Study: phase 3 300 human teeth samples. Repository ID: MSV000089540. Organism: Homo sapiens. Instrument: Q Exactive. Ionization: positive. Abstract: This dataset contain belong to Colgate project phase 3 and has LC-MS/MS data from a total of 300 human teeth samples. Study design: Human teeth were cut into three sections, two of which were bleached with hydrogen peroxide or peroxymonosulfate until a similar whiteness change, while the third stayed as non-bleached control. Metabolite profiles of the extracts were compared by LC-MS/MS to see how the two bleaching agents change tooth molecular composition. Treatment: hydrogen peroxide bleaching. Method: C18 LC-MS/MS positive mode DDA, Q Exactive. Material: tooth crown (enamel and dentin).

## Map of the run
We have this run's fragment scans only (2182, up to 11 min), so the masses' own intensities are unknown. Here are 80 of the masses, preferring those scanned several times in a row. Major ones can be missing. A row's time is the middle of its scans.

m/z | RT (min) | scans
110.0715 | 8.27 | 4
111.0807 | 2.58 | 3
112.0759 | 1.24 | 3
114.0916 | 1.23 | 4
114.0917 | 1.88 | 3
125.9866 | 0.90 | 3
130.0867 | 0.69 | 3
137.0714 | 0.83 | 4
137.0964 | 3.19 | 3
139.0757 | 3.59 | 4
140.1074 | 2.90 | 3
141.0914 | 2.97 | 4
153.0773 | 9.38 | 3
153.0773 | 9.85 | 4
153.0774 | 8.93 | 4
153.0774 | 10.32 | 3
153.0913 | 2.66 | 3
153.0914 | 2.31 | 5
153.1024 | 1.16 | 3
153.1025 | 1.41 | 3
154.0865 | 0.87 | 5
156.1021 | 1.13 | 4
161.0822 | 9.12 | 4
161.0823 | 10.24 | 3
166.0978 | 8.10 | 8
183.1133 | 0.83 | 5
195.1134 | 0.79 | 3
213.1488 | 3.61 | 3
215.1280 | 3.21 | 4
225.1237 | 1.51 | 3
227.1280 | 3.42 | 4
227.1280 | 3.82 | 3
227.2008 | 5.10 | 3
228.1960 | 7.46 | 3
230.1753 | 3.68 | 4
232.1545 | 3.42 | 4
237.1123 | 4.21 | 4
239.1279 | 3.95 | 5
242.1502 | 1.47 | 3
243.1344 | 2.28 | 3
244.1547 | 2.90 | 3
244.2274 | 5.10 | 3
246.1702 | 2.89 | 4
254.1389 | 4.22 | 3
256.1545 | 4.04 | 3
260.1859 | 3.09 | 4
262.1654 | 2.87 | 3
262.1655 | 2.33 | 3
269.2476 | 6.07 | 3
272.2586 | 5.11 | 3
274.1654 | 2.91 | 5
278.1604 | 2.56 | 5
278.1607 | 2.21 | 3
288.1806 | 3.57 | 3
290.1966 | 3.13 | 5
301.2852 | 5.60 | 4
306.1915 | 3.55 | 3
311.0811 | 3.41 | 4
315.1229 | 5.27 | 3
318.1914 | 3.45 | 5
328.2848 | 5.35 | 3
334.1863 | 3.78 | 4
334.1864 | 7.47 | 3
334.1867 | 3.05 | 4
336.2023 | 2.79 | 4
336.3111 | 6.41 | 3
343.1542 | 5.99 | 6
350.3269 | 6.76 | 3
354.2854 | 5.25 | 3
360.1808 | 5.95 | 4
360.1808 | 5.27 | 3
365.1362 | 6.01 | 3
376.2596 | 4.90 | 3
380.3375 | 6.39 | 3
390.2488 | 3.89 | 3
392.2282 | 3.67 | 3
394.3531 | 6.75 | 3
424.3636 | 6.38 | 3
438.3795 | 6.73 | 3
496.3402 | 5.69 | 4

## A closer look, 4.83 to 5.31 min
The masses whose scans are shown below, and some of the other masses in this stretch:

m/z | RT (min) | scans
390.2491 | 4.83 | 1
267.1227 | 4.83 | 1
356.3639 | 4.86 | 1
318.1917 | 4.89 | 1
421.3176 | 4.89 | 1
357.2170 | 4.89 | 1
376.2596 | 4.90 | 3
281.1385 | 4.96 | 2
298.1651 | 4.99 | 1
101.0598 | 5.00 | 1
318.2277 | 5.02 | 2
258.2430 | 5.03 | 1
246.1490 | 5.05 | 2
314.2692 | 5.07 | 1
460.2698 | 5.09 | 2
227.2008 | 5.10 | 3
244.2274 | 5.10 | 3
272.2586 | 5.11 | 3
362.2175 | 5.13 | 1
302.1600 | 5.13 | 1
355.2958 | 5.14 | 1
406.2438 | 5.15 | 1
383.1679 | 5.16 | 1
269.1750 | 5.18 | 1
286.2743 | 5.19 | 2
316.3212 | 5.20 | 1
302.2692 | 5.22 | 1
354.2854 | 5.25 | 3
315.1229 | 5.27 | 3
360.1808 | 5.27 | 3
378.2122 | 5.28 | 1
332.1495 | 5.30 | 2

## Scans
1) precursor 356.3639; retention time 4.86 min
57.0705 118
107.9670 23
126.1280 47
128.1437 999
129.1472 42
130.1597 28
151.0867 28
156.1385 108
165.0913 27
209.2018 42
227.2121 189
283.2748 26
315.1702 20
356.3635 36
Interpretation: Ion formula probably C21H46N3O+. (p = 0.55).
Peak formulas, by exact mass:
  356.3635 C21H46N3O+ precursor
  227.2121 C13H27N2O+
  156.1385 C9H18NO+
  128.1437 C8H18N+
  126.1280 C8H16N+
  57.0705 C4H9+

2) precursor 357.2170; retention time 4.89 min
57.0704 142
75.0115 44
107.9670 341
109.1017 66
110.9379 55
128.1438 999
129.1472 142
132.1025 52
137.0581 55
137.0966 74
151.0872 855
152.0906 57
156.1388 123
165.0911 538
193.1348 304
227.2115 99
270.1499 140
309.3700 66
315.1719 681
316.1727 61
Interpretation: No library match. Ranked ion formulas (unconfirmed): C21H29N2O3+ 0.35. By mass alone: 156.1388 C9H18NO+, 151.0872 C8H11N2O+, 137.0966 C9H13O+, 132.1025 C6H14NO2+, 128.1438 C8H18N+, 109.1017 C8H13+, 57.0704 C4H9+.

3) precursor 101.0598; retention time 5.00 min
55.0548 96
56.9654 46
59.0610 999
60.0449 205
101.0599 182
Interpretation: Composition C5H9O2+; not identified further. Some main peaks are unassigned, so the spectrum may be mixed.

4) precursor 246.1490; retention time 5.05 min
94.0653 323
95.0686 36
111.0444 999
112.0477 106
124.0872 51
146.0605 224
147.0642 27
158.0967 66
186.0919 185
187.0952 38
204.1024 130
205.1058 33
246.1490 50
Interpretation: C15H20NO2+; most likely C15H19NO2 as [M+H]+. No structure assigned. (p = 0.81).
Peak formulas, by exact mass:
  246.1490 C15H20NO2+ precursor
  204.1024 C12H14NO2+ (C3H6 lost)
  186.0919 C12H12NO+ (C3H8O lost)
  158.0967 C11H12N+ (C4H8O2 lost)
  146.0605 C9H8NO+
  111.0444 C6H7O2+
  94.0653 C6H8N+

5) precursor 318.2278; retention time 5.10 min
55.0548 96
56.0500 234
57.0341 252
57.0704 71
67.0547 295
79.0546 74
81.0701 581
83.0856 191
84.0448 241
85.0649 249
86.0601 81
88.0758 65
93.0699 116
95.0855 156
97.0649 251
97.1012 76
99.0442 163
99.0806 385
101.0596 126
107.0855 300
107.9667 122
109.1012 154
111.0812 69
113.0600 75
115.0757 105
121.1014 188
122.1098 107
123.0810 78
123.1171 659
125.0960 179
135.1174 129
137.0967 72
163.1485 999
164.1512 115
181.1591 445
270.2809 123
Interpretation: Composition C16H32NO5+; not identified further. (p = 0.96).
Peak formulas, by exact mass:
  181.1591 C12H21O+
  163.1485 C12H19+
  137.0967 C9H13O+
  135.1174 C10H15+
  125.0960 C8H13O+
  123.1171 C9H15+
  123.0810 C8H11O+
  121.1014 C9H13+
  115.0757 C6H11O2+
  113.0600 C6H9O2+
  111.0812 C7H11O+
  109.1012 C8H13+
  107.0855 C8H11+
  101.0596 C5H9O2+
  99.0806 C6H11O+
  99.0442 C5H7O2+
  97.1012 C7H13+
  97.0649 C6H9O+
  95.0855 C7H11+
  93.0699 C7H9+
  85.0649 C5H9O+
  83.0856 C6H11+
  81.0701 C6H9+
  79.0546 C6H7+
  67.0547 C5H7+
  57.0704 C4H9+
  57.0341 C3H5O+
  55.0548 C4H7+

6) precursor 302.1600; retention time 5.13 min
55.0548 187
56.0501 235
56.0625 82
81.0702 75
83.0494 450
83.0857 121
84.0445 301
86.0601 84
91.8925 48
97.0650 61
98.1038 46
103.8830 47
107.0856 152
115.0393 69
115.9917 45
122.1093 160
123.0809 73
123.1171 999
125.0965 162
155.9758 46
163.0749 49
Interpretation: Composition C14H24NO6+; not identified further. (p = 0.96).
Peak formulas, by exact mass:
  163.0749 C10H11O2+
  125.0965 C8H13O+
  123.1171 C9H15+
  123.0809 C8H11O+
  115.0393 C5H7O3+
  107.0856 C8H11+
  97.0650 C6H9O+
  86.0601 C4H8NO+
  84.0445 C4H6NO+
  83.0857 C6H11+
  83.0494 C5H7O+
  81.0702 C6H9+
  56.0501 C3H6N+
  55.0548 C4H7+

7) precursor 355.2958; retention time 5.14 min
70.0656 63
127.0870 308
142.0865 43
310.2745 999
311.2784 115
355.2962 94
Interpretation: C20H39N2O3+; most likely C20H38N2O3 as [M+H]+. No structure assigned. (p = 0.96). Likely class: Carboxylic acids and derivatives.
Peak formulas, by exact mass:
  355.2962 C20H39N2O3+ precursor
  310.2745 C19H36NO2+ (CH3NO lost)
  142.0865 C7H12NO2+
  127.0870 C6H11N2O+
  70.0656 C4H8N+
Chance of each structure for C20H38N2O3 [M+H]+:
  12% CCCCCCCCCCCCOC(=O)CCN1CCCC1C(N)=O (in silico)
  88% none of these

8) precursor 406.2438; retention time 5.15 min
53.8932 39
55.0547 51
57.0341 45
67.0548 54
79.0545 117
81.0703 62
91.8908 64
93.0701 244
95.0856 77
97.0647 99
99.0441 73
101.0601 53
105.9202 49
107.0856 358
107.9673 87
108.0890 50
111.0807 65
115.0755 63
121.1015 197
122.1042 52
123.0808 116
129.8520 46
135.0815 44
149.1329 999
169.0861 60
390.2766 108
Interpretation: C19H36NO8+; most likely C19H32O8 as [M+NH4]+. No structure assigned. (p = 0.92). Likely class: Carboxylic acids and derivatives.
Peak formulas, by exact mass:
  169.0861 C9H13O3+
  149.1329 C11H17+
  135.0815 C9H11O+
  123.0808 C8H11O+
  121.1015 C9H13+
  115.0755 C6H11O2+
  111.0807 C7H11O+
  107.0856 C8H11+
  101.0601 C5H9O2+
  99.0441 C5H7O2+
  97.0647 C6H9O+
  95.0856 C7H11+
  93.0701 C7H9+
  81.0703 C6H9+
  79.0545 C6H7+
  67.0548 C5H7+
  57.0341 C3H5O+
  55.0547 C4H7+

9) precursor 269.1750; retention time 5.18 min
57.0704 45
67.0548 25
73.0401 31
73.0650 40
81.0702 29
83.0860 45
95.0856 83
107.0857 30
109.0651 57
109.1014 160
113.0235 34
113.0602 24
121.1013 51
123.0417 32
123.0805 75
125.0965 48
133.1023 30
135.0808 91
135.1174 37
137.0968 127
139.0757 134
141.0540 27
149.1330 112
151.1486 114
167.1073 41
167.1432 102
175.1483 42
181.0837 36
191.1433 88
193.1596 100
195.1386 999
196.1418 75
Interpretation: C15H25O4+; most likely C15H24O4 as [M+H]+. No structure assigned. (p = 0.89).
Peak formulas, by exact mass:
  195.1386 C12H19O2+ (C3H6O2 lost)
  193.1596 C13H21O+ (C2H4O3 lost)
  191.1433 C13H19O+ (C2H6O3 lost)
  175.1483 C13H19+ (C2H6O4 lost)
  167.1432 C11H19O+
  167.1073 C10H15O2+
  151.1486 C11H19+
  149.1330 C11H17+
  139.0757 C8H11O2+
  137.0968 C9H13O+
  135.0808 C9H11O+
  125.0965 C8H13O+
  123.0805 C8H11O+
  121.1013 C9H13+
  109.1014 C8H13+
  109.0651 C7H9O+
  95.0856 C7H11+
  83.0860 C6H11+
  57.0704 C4H9+

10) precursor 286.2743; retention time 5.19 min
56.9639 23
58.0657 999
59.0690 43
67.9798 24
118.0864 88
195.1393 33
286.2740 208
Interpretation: C17H36NO2+; most likely C17H35NO2 as [M+H]+. No structure assigned. (p = 0.94).
Peak formulas, by exact mass:
  286.2740 C17H36NO2+ precursor
  118.0864 C5H12NO2+
  58.0657 C3H8N+

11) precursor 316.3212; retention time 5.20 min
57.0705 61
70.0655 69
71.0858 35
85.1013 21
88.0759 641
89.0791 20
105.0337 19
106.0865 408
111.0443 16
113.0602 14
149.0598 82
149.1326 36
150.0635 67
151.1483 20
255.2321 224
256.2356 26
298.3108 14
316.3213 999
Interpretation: Composition C19H42NO2+; not identified further. (p = 1.00).
Peak formulas, by exact mass:
  316.3213 C19H42NO2+ precursor
  149.1326 C11H17+
  71.0858 C5H11+
  57.0705 C4H9+

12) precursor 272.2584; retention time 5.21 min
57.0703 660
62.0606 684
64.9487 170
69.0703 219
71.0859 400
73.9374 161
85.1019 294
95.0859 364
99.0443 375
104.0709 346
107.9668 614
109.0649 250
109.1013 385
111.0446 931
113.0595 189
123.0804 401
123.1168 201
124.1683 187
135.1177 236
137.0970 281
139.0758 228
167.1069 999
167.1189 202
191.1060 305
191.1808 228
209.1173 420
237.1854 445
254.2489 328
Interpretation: NAE 14:0, C16H33NO2, [M+H]+; N-acylethanolamine by its class-specific fragments.
Peak formulas, by exact mass:
  254.2489 C16H32NO+ (H2O lost)
  191.1808 C14H23+
  137.0970 C9H13O+
  135.1177 C10H15+
  123.1168 C9H15+
  123.0804 C8H11O+
  113.0595 C6H9O2+
  109.1013 C8H13+
  109.0649 C7H9O+
  104.0709 C4H10NO2+
  99.0443 C5H7O2+
  95.0859 C7H11+
  85.1019 C6H13+
  71.0859 C5H11+
  69.0703 C5H9+
  62.0606 C2H8NO+
  57.0703 C4H9+

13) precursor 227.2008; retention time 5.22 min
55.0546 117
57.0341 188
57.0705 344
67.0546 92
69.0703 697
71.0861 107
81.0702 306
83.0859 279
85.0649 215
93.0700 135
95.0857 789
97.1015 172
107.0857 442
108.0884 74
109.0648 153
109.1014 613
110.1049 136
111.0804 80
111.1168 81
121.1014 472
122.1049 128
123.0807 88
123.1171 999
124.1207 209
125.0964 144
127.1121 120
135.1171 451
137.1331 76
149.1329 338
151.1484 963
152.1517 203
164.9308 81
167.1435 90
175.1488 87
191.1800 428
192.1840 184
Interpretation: Composition C14H27O2+; not identified further. (p = 1.00).
Peak formulas, by exact mass:
  191.1800 C14H23+ (2 H2O lost)
  175.1488 C13H19+
  167.1435 C11H19O+ (C3H8O lost)
  151.1484 C11H19+ (C3H8O2 lost)
  149.1329 C11H17+
  137.1331 C10H17+ (C4H10O2 lost)
  127.1121 C8H15O+
  125.0964 C8H13O+
  123.1171 C9H15+
  123.0807 C8H11O+
  121.1014 C9H13+
  111.1168 C8H15+
  111.0804 C7H11O+
  109.1014 C8H13+
  109.0648 C7H9O+
  107.0857 C8H11+
  97.1015 C7H13+
  95.0857 C7H11+
  93.0700 C7H9+
  85.0649 C5H9O+
  83.0859 C6H11+
  81.0702 C6H9+
  71.0861 C5H11+
  69.0703 C5H9+
  67.0546 C5H7+
  57.0705 C4H9+
  57.0341 C3H5O+
  55.0546 C4H7+

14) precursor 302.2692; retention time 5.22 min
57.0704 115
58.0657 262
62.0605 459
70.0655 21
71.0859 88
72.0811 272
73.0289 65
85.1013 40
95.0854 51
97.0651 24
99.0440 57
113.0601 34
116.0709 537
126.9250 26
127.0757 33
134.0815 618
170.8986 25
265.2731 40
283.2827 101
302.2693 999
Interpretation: Ion formula probably C17H36NO3+. (p = 0.66).
Peak formulas, by exact mass:
  302.2693 C17H36NO3+ precursor
  134.0815 C5H12NO3+
  127.0757 C7H11O2+
  116.0709 C5H10NO2+
  113.0601 C6H9O2+
  99.0440 C5H7O2+
  95.0854 C7H11+
  85.1013 C6H13+
  73.0289 C3H5O2+
  72.0811 C4H10N+
  71.0859 C5H11+
  62.0605 C2H8NO+
  58.0657 C3H8N+
  57.0704 C4H9+

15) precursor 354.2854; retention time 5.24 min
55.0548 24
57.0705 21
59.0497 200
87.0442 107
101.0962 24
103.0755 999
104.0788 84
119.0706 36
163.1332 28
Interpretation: C17H40NO6+; most likely C17H36O6 as [M+NH4]+. No structure assigned. (p = 0.95). Likely class: Organooxygen compounds.
Peak formulas, by exact mass:
  103.0755 C5H11O2+
  87.0442 C4H7O2+
  59.0497 C3H7O+
Chance of each structure for C17H36O6 [M+NH4]+:
  42% CCCCOCCOCCOCOCCOCCOCCCC
  58% none of these

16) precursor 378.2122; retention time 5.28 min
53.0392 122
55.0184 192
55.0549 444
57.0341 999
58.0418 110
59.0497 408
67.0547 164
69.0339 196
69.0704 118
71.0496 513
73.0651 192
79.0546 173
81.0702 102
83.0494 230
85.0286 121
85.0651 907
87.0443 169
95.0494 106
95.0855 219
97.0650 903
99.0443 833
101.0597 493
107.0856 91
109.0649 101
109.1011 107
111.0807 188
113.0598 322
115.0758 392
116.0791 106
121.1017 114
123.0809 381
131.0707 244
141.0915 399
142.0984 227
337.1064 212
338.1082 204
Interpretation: Composition C17H32NO8+; not identified further. (p = 0.91).
Peak formulas, by exact mass:
  141.0915 C8H13O2+
  131.0707 C6H11O3+
  123.0809 C8H11O+
  121.1017 C9H13+
  115.0758 C6H11O2+
  113.0598 C6H9O2+
  111.0807 C7H11O+
  109.1011 C8H13+
  109.0649 C7H9O+
  107.0856 C8H11+
  101.0597 C5H9O2+
  99.0443 C5H7O2+
  97.0650 C6H9O+
  95.0855 C7H11+
  95.0494 C6H7O+
  87.0443 C4H7O2+
  85.0651 C5H9O+
  85.0286 C4H5O2+
  83.0494 C5H7O+
  81.0702 C6H9+
  79.0546 C6H7+
  73.0651 C4H9O+
  71.0496 C4H7O+
  69.0704 C5H9+
  69.0339 C4H5O+
  67.0547 C5H7+
  59.0497 C3H7O+
  57.0341 C3H5O+
  55.0549 C4H7+
  55.0184 C3H3O+
  53.0392 C4H5+
Chance of each structure for C17H28O8 [M+NH4]+:
  23% C(OCC(COCC1CO1)(COCC1CO1)COCC1CO1)C1CO1
  77% none of these

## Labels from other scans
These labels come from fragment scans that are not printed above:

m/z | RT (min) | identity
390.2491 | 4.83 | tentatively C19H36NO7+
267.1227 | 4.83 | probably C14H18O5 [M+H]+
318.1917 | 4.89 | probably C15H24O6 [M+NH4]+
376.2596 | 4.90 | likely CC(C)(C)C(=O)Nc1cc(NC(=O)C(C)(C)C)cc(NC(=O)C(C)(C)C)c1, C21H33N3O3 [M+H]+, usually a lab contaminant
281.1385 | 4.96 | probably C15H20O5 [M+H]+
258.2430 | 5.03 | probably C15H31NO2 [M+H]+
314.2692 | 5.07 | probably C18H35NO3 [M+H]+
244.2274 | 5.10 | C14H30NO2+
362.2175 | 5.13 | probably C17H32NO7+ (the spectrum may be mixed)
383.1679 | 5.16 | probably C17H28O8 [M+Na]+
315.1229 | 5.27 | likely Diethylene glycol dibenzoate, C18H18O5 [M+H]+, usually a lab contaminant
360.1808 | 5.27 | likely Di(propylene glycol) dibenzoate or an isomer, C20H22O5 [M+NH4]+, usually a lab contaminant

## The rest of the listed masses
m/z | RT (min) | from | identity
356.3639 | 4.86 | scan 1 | tentatively C21H46N3O+
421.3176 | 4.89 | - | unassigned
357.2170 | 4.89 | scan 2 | unassigned
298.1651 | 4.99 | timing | probably [M+NH4]+ of the molecule that gives 281.1385 (C15H20O5)
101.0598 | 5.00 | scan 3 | probably C5H9O2+ (the spectrum may be mixed)
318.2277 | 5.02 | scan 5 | C16H32NO5+
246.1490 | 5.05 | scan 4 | probably C15H19NO2 [M+H]+
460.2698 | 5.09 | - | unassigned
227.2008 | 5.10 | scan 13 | C14H27O2+
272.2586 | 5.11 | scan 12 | NAE 14:0, C16H33NO2 [M+H]+
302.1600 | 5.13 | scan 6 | C14H24NO6+
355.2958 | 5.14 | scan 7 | probably C20H38N2O3 [M+H]+
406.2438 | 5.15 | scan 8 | probably C19H32O8 [M+NH4]+
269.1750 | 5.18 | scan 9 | probably C15H24O4 [M+H]+
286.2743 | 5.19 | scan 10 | probably C17H35NO2 [M+H]+
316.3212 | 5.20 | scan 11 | C19H42NO2+
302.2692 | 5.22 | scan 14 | tentatively C17H36NO3+
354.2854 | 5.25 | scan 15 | probably C17H36O6 [M+NH4]+
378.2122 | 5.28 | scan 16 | C17H32NO8+
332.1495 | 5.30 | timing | probably [M+NH4]+ of the molecule that gives 315.1229 (likely Diethylene glycol dibenzoate), usually a lab contaminant

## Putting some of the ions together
- At 4.96 min, 2 masses probably come from one molecule, C15H20O5: 281.1385 [M+H]+ and 298.1651 [M+NH4]+.
- At 5.27 min, 2 masses probably come from one molecule, likely Diethylene glycol dibenzoate (C18H18O5), usually a lab contaminant: 315.1229 [M+H]+ and 332.1495 [M+NH4]+.